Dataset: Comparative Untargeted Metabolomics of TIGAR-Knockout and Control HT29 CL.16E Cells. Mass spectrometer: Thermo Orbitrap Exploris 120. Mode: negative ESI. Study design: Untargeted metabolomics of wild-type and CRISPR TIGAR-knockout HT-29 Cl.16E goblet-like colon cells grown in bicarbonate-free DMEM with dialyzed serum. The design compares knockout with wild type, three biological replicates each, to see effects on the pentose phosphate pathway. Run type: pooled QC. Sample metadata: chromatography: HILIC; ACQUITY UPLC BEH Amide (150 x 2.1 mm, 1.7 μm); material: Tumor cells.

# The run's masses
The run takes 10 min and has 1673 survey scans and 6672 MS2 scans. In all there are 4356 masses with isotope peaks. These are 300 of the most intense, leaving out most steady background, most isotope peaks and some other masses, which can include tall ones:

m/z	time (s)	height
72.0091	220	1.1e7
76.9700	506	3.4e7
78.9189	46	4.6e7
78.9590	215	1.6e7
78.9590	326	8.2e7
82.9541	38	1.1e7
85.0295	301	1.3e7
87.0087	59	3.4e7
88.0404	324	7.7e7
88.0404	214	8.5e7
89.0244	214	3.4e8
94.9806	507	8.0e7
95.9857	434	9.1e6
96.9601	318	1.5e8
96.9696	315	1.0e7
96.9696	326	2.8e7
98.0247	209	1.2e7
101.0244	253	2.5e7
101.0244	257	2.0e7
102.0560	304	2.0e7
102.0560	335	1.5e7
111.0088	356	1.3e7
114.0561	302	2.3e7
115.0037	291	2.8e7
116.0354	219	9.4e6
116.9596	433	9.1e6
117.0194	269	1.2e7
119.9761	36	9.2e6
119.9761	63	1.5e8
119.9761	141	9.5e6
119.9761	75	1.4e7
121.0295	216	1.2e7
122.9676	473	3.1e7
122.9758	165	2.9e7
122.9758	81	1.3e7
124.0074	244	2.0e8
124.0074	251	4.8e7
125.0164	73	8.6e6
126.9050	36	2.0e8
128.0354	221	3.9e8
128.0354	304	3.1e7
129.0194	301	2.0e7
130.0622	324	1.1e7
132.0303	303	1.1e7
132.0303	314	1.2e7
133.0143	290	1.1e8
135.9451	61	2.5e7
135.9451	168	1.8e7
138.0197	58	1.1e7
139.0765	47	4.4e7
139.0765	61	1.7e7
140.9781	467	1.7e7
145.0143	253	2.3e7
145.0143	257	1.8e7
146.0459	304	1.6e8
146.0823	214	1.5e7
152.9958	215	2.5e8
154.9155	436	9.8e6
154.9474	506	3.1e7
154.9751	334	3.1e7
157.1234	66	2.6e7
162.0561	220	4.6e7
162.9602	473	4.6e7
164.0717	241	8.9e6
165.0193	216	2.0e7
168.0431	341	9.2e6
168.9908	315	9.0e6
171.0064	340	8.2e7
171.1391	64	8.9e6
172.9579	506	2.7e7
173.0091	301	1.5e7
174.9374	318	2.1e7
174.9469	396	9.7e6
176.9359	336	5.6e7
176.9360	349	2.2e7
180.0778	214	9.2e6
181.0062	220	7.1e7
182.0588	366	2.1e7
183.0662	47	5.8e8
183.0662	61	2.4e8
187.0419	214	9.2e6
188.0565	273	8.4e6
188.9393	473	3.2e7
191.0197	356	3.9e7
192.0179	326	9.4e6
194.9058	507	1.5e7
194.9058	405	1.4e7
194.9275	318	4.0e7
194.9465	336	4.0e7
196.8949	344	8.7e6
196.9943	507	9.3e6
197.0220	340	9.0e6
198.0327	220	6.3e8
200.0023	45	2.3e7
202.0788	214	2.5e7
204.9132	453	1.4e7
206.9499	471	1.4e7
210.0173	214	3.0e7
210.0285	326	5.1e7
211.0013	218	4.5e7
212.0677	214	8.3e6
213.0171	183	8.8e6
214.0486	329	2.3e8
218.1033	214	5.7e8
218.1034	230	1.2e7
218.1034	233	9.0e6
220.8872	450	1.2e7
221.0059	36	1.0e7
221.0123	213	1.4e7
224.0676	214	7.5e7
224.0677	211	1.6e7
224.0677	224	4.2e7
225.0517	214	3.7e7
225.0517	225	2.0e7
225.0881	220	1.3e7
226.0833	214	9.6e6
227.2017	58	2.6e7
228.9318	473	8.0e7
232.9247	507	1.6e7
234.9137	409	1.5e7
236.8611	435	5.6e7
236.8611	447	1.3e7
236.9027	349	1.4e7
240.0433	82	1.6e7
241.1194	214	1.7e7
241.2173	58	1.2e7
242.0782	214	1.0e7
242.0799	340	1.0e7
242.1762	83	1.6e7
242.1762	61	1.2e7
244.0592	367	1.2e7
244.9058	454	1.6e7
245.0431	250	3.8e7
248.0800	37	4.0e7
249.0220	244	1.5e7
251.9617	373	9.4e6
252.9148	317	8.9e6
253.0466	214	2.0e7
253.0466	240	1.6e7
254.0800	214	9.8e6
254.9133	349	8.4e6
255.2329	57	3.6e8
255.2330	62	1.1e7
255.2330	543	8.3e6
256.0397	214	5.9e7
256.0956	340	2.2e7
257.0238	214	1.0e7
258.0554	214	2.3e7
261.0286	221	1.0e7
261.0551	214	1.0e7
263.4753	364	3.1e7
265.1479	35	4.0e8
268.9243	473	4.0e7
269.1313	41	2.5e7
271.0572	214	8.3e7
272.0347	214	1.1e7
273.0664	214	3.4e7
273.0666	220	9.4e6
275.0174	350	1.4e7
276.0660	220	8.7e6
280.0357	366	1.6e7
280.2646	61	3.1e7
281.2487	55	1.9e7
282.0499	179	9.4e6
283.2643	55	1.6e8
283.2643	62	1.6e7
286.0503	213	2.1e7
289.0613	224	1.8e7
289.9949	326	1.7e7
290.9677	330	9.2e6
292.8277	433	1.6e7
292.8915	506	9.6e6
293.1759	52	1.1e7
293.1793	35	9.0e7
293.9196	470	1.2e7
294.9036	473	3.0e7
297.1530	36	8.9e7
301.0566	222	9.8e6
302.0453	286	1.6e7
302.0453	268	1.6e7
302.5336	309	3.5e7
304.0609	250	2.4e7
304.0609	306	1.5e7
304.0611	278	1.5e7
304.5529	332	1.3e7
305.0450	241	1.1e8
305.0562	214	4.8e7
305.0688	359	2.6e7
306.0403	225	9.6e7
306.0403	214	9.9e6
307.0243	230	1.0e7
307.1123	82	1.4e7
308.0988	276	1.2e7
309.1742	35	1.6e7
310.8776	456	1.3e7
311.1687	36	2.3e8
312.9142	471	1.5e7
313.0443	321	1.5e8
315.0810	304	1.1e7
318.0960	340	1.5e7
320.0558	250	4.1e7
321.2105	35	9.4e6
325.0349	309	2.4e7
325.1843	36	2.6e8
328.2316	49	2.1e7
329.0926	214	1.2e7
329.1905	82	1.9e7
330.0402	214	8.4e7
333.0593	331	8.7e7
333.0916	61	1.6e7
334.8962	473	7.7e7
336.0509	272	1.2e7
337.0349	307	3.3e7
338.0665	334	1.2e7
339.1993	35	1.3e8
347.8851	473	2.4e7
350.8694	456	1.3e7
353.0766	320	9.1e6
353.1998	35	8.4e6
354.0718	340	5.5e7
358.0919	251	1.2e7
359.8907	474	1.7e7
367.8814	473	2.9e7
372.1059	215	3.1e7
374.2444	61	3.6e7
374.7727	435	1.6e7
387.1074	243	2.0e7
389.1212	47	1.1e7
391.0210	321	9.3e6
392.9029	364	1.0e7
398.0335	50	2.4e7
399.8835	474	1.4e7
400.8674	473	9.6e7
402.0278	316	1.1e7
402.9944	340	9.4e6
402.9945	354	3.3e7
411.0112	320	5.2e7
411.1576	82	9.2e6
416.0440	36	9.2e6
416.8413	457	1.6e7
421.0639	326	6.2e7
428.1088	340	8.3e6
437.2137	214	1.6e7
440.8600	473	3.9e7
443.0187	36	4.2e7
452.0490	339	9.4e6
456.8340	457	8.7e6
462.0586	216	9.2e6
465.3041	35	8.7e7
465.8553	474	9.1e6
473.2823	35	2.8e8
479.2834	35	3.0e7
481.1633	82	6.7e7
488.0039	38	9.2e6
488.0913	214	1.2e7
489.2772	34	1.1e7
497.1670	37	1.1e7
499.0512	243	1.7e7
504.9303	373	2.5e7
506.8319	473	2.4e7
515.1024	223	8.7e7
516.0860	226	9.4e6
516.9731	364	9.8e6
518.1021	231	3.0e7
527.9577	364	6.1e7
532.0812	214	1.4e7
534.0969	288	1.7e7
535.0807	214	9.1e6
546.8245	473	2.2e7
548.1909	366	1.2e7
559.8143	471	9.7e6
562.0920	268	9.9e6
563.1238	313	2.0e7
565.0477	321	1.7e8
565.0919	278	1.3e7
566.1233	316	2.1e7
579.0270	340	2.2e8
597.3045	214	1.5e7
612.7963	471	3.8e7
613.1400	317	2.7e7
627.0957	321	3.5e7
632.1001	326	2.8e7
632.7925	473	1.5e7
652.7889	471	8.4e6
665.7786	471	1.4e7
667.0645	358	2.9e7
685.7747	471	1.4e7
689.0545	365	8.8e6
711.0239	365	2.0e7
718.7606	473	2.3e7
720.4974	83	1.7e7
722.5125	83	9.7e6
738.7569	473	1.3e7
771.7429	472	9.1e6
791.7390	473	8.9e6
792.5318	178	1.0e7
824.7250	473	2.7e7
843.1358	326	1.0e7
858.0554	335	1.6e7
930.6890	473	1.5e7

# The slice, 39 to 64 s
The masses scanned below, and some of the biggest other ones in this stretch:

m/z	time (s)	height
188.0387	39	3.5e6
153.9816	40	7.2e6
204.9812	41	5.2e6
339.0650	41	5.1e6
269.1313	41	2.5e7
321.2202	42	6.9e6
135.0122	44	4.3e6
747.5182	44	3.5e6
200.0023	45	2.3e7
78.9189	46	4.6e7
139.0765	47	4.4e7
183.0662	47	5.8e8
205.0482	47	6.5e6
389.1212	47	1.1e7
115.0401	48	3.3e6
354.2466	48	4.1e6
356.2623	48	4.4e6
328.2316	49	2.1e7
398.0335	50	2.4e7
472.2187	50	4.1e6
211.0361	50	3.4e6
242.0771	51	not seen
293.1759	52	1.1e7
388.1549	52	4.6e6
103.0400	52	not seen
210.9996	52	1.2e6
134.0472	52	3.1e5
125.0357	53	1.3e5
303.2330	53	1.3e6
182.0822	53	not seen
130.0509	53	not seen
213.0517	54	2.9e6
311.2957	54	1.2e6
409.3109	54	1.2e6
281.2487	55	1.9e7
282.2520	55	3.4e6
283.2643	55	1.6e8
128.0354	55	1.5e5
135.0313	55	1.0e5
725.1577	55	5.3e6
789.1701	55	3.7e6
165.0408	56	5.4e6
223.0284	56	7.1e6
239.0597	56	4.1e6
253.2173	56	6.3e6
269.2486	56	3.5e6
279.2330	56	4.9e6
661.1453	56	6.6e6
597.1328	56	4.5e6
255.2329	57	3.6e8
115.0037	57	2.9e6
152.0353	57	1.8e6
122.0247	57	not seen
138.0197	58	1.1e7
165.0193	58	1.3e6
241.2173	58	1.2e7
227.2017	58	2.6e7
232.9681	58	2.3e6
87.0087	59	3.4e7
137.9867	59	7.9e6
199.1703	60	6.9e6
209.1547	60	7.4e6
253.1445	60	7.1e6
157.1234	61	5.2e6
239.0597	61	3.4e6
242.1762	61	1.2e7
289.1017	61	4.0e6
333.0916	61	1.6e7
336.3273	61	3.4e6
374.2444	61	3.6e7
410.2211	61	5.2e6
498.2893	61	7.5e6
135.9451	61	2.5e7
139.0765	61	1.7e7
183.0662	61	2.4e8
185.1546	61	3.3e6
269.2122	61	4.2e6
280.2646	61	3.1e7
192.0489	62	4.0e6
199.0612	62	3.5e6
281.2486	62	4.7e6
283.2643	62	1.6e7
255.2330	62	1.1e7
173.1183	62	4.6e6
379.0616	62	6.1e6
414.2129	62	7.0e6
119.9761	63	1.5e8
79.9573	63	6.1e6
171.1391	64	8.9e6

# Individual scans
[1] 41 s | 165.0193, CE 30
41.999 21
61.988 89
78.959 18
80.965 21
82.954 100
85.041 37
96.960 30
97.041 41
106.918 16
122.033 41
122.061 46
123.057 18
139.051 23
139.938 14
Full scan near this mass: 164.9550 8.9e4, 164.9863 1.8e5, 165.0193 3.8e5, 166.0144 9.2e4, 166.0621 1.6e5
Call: Ion formula probably C8H5O4-. Some main peaks are unassigned, so the spectrum may be mixed. The spectrum may be mixed.

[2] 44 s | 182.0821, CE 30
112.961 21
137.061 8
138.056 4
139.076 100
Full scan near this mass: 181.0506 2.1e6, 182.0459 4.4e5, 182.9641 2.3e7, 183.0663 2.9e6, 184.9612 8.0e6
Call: Ion C9H12NO3-, likely [M-H]- of C9H13NO3; structure open. (p = 0.71).
Assigned peaks:
139.076: C8H11O2- (loss of HNCO)
138.056: C7H8NO2- (loss of C2H4O)
137.061: C8H9O2- (loss of CH3NO)

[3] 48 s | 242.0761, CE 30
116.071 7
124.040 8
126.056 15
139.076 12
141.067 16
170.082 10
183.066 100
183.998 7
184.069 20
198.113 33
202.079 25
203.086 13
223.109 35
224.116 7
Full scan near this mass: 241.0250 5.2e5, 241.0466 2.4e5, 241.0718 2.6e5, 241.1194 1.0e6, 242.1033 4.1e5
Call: Small ions: 141.067 C6H9N2O2-, 124.040 C6H6NO2-, 116.071 C5H10NO2-. Formula: undetermined. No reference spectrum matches.

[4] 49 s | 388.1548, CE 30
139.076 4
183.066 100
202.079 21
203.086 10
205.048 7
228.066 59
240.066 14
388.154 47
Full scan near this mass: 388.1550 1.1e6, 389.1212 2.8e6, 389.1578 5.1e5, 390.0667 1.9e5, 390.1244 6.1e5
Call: Formula candidates: C24H22NO4- 0.37. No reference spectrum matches.

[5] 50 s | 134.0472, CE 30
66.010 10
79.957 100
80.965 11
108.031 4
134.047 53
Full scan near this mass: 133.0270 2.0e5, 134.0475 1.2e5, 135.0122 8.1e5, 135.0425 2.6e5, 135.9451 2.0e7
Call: Ion C5H4N5-, likely [M-H]- of C5H5N5; structure open. Some main peaks are unassigned, so the spectrum may be mixed.

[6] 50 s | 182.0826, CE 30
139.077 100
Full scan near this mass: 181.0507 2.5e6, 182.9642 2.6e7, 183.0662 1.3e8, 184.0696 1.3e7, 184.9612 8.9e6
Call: Ion C9H12NO3-, likely [M-H]- of C9H13NO3; structure open. (p = 0.98).
Assigned peaks:
139.077: C8H11O2- (loss of HNCO)

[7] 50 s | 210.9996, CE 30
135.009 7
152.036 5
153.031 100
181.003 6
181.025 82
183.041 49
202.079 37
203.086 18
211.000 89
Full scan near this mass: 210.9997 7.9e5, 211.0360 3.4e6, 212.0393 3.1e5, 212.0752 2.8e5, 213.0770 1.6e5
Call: Ion C7H3N2O6-, likely [M-H]- of C7H4N2O6; structure open. Some main peaks are unassigned, so the spectrum may be mixed. The spectrum may be mixed.

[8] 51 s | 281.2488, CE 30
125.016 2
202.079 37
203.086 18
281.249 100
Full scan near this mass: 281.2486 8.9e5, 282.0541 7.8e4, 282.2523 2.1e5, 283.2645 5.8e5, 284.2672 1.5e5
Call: Ion formula probably C18H33O2-.

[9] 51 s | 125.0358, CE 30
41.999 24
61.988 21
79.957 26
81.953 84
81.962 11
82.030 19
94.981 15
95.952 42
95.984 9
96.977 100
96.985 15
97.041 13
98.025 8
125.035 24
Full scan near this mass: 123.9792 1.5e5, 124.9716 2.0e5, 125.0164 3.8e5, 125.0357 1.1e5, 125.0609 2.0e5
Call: Ion formula probably C5H5N2O2-. The spectrum may be mixed.

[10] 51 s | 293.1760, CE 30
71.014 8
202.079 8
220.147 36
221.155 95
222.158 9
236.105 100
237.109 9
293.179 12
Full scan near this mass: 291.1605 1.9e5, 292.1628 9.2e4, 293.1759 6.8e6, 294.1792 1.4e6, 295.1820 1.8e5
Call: [M-H]- of C17H26O4; a weak lead is CC(C)(C)C1=CC(O)(CCC(=O)O)C=C(C(C)(C)C)C1=O or something close to it. (p = 0.51).
Assigned peaks:
293.179: C17H25O4- (precursor)
236.105: C13H16O4-•
221.155: C14H21O2- (loss of C3H4O2)
220.147: C14H20O2-•
71.014: C3H3O2-
Possible structures for C17H26O4 [M-H]- (probability):
CC(C)(C)C1=CC(O)(CCC(=O)O)C=C(C(C)(C)C)C1=O 45%
2-(3,5-ditert-butyl-4-hydroxyphenoxy)propanoic acid, CC(Oc1cc(C(C)(C)C)c(O)c(C(C)(C)C)c1)C(=O)O 10%
other 45%

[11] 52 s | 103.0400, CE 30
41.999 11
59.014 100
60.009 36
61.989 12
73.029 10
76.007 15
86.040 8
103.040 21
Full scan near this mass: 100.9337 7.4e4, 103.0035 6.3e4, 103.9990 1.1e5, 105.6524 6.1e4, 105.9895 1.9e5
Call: Ion formula C4H7O3-; adduct and structure open. (p = 1.00).
Assigned peaks:
103.040: C4H7O3- (precursor)
73.029: C3H5O2- (loss of CH2O)
59.014: C2H3O2- (loss of C2H4O)

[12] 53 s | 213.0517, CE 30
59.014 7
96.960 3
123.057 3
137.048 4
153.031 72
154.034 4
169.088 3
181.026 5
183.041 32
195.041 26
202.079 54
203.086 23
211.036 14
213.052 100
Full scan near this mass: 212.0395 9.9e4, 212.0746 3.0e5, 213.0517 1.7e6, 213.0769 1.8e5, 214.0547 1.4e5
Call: Ion formula C8H9N2O5-; adduct and structure open. (p = 0.93).
Assigned peaks:
213.052: C8H9N2O5- (precursor)
195.041: C8H7N2O4- (loss of H2O)
183.041: C7H7N2O4- (loss of CH2O)
181.026: C7H5N2O4- (loss of CH4O)
153.031: C6H5N2O3- (loss of C2H4O2)
123.057: C6H7N2O- (loss of C2H2O4)
59.014: C2H3O2-

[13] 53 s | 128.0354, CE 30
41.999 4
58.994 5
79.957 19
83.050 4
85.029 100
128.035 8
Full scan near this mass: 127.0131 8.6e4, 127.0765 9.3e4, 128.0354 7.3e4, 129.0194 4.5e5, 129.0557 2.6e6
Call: Ion formula probably C5H6NO3-. This scan alone may not settle the call. (p = 0.85) The spectrum may be mixed.
Assigned peaks:
128.035: C5H6NO3- (precursor)
85.029: C4H5O2- (loss of HNCO)
41.999: CNO- (loss of C4H6O2)

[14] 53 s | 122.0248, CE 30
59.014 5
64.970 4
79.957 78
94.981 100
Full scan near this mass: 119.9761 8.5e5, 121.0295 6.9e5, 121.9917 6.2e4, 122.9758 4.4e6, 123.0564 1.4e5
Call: Ion formula probably C6H4NO2-. Some main peaks are unassigned, so the spectrum may be mixed.

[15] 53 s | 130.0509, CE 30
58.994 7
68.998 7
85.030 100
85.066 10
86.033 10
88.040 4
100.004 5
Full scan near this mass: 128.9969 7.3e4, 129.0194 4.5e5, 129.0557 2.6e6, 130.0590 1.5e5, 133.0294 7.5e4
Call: Ion formula C5H8NO3-; adduct and structure open. (p = 1.00).
Assigned peaks:
100.004: C3H2NO3- (loss of C2H6)
88.040: C3H6NO2- (loss of C2H2O)
85.030: C4H5O2- (loss of CH3NO)
68.998: C3HO2- (loss of C2H7NO)

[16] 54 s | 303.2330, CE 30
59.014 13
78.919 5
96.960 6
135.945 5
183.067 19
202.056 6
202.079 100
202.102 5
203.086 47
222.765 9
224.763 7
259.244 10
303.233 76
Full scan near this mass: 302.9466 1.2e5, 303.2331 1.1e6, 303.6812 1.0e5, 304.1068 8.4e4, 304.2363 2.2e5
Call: Ion formula probably C20H31O2-. Some main peaks are unassigned, so the spectrum may be mixed.

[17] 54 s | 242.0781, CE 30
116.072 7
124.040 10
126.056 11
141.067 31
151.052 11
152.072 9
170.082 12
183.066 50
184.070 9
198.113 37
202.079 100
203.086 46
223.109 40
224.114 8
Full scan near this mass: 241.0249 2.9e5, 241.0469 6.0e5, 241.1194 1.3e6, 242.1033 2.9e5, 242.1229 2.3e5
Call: Ion formula probably C9H12N3O5-. This scan alone may not settle the call. Some main peaks are unassigned, so the spectrum may be mixed.

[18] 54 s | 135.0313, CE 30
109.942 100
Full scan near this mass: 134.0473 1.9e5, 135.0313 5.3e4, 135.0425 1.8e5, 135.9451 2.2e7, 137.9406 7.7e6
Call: Ion formula probably C5H3N4O-. This ion alone may not settle the call. Some main peaks are unassigned, so the spectrum may be mixed. The spectrum may be mixed.

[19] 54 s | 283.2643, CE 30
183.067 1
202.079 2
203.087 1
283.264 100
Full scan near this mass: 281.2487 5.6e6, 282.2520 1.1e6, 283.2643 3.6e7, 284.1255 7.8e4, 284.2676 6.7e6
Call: Ion formula probably C18H35O2-.

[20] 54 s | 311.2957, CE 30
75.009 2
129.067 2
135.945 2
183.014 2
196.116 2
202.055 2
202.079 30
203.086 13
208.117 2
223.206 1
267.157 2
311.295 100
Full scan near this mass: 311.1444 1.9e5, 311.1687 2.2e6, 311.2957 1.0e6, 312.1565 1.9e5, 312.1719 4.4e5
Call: Ion C20H39O2-, likely [M-H]- of C20H40O2; structure open. The spectrum may be mixed.

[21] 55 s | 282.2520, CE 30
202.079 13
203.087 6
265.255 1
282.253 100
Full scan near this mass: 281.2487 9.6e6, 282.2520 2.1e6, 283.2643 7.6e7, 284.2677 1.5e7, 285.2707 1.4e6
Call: Ion formula C18H33O2-; adduct and structure open. What was isolated is the M+1 isotope of that ion.

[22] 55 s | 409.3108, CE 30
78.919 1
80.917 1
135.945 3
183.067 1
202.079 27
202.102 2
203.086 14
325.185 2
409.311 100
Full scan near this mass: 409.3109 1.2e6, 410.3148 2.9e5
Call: Formula candidates: C20H45N2O4S- 0.26. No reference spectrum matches.

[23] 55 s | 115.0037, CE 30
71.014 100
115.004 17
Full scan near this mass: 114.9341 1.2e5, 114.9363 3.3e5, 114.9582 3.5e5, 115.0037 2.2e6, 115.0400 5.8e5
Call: Ion formula C4H3O4-; adduct and structure open. (p = 1.00).
Assigned peaks:
115.004: C4H3O4- (precursor)
71.014: C3H3O2- (loss of CO2)

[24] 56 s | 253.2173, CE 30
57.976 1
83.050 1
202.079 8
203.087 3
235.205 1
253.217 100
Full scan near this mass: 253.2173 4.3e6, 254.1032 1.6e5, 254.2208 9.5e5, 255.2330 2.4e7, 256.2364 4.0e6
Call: Ion formula C16H29O2-; adduct and structure open.

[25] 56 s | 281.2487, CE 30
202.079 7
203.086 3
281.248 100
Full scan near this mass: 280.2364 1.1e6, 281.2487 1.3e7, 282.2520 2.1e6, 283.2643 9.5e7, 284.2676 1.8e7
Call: Ion formula C18H33O2-; adduct and structure open.

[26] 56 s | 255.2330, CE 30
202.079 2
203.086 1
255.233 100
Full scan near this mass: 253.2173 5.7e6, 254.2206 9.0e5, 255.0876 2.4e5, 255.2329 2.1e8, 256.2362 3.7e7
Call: Ion C16H31O2-, likely [M-H]- of C16H32O2; structure open.

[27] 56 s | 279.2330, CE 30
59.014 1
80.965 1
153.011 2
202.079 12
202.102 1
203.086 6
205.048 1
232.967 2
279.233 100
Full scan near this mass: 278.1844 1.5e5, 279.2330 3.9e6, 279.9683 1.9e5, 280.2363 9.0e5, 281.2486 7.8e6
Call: Ion C18H31O2-, likely [M-H]- of C18H32O2; structure open.

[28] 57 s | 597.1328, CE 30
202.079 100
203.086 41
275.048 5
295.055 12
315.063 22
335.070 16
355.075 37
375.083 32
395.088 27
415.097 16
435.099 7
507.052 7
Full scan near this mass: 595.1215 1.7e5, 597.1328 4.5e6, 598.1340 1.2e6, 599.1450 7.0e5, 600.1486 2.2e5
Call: Formula candidates: C24H29N4O10S2- 0.08. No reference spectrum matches.

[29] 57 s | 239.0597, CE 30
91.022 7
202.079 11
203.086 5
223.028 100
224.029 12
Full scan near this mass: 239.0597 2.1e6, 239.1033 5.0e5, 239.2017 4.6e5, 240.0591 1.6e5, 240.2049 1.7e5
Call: Formula candidates: C8H15O6S- 0.54. If right, neutral C8H16O6S, [M-H]-. Assuming C8H15O6S-: fragments: 223.028 C7H11O6S-, 91.022 C3H7OS-. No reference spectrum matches.

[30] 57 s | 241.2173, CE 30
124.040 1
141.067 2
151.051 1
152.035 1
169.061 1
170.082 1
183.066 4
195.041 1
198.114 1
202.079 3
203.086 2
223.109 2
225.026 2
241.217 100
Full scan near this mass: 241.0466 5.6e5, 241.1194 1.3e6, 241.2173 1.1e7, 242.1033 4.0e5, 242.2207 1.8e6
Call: Ion C15H29O2-, likely [M-H]- of C15H30O2; structure open.

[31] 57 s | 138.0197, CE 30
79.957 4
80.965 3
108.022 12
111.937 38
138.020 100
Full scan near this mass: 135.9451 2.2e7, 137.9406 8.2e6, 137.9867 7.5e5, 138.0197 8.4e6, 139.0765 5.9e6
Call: Likely inorganic or metal-containing ion. (p = 0.80) The spectrum may be mixed.

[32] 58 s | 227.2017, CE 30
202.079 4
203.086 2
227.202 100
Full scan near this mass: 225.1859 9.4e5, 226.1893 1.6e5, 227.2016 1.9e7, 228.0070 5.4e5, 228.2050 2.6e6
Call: Ion formula probably C14H27O2-.

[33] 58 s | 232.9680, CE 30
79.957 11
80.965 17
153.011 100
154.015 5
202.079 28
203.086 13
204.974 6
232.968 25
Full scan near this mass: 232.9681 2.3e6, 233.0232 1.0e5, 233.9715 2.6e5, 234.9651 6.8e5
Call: Mass differences fit SO3 to 153.011. Formula candidates: C7H6O5PS- 0.37. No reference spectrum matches.

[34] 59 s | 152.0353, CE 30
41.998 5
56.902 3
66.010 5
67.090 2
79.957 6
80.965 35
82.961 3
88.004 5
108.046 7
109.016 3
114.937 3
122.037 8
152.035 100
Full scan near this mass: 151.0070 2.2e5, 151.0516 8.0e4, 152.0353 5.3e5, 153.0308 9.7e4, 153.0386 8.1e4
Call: Ion formula C7H6NO3-; adduct and structure open. Possibly formed in the source.

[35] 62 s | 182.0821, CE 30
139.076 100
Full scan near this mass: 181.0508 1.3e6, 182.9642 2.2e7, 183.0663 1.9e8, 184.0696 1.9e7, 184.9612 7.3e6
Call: Ion C9H12NO3-, likely [M-H]- of C9H13NO3; structure open. (p = 0.98).
Assigned peaks:
139.076: C8H11O2- (loss of HNCO)

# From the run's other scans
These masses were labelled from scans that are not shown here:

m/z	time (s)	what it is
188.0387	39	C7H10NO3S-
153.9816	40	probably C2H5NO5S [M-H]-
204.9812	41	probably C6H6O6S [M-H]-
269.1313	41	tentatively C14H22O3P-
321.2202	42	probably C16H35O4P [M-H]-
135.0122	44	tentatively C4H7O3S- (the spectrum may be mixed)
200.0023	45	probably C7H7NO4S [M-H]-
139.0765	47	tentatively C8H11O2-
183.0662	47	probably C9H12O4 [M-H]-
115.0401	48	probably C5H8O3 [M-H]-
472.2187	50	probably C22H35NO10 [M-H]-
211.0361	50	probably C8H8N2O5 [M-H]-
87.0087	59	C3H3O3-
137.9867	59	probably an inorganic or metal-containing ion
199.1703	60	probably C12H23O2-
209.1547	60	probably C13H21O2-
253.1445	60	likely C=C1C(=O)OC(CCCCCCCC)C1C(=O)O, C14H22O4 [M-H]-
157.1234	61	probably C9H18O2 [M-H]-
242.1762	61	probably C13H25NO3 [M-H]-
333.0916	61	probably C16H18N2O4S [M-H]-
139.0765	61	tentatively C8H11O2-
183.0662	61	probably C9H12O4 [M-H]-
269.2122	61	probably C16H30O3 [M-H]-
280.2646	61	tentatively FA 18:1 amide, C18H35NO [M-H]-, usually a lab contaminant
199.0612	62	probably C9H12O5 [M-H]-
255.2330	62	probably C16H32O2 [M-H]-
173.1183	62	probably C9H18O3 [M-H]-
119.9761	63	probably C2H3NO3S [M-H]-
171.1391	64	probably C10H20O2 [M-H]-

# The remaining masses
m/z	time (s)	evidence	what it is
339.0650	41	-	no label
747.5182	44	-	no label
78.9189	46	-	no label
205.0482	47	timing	probably [M+Na-2H]- of the molecule that gives 183.0662 (C9H12O4)
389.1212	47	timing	probably [2M+Na-2H]- of the molecule that gives 183.0662 (C9H12O4)
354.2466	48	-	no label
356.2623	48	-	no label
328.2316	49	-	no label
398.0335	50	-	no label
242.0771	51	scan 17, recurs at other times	tentatively C9H12N3O5- (the spectrum may be mixed) (not in the survey scan, so doubtful) (perhaps background, or a peak's tail)
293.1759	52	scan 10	tentatively CC(C)(C)C1=CC(O)(CCC(=O)O)C=C(C(C)(C)C)C1=O or an isomer, C17H26O4 [M-H]-, usually a lab contaminant
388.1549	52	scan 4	no label
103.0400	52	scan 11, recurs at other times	C4H7O3- (not in the survey scan, so doubtful) (perhaps background, or a peak's tail)
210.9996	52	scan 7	probably C7H4N2O6 [M-H]- (the spectrum may be mixed)
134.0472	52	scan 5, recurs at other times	probably C5H5N5 [M-H]- (the spectrum may be mixed) (perhaps background, or a peak's tail)
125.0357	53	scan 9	tentatively C5H5N2O2- (the spectrum may be mixed)
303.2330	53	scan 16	tentatively C20H31O2- (the spectrum may be mixed)
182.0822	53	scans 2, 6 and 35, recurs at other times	probably C9H13NO3 [M-H]- (not in the survey scan, so doubtful) (perhaps background, or a peak's tail)
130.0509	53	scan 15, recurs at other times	C5H8NO3- (not in the survey scan, so doubtful) (perhaps background, or a peak's tail)
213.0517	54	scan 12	C8H9N2O5-
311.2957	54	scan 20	probably C20H40O2 [M-H]- (the spectrum may be mixed)
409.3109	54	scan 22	no label
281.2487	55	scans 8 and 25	tentatively C18H33O2-
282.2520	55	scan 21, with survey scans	probably an isotope peak of 281.2487
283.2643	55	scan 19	tentatively C18H35O2-
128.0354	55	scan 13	tentatively C5H6NO3- (the spectrum may be mixed)
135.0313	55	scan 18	tentatively C5H3N4O- (the spectrum may be mixed)
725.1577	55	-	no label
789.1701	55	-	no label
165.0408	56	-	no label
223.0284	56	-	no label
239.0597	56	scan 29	no label
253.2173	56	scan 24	probably C16H29O2-
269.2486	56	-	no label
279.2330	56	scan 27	probably C18H32O2 [M-H]-
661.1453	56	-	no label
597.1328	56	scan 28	no label
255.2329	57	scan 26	probably C16H32O2 [M-H]-
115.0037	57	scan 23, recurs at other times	C4H3O4- (perhaps background, or a peak's tail)
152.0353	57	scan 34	probably C7H6NO3-
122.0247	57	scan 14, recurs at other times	tentatively C6H4NO2- (the spectrum may be mixed) (not in the survey scan, so doubtful) (perhaps background, or a peak's tail)
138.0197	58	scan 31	probably an inorganic or metal-containing ion
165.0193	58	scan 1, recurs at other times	tentatively C8H5O4- (the spectrum may be mixed) (perhaps background, or a peak's tail)
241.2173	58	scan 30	probably C15H30O2 [M-H]-
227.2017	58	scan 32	tentatively C14H27O2-
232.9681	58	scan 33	no label
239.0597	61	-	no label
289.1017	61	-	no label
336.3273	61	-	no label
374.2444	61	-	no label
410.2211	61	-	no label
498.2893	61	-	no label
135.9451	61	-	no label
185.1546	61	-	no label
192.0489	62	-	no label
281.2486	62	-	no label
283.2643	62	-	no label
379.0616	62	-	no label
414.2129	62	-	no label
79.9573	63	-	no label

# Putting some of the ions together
- At 47 s, 3 masses probably come from one molecule, C9H12O4: 183.0662 [M-H]-, 205.0482 [M+Na-2H]- and 389.1212 [2M+Na-2H]-.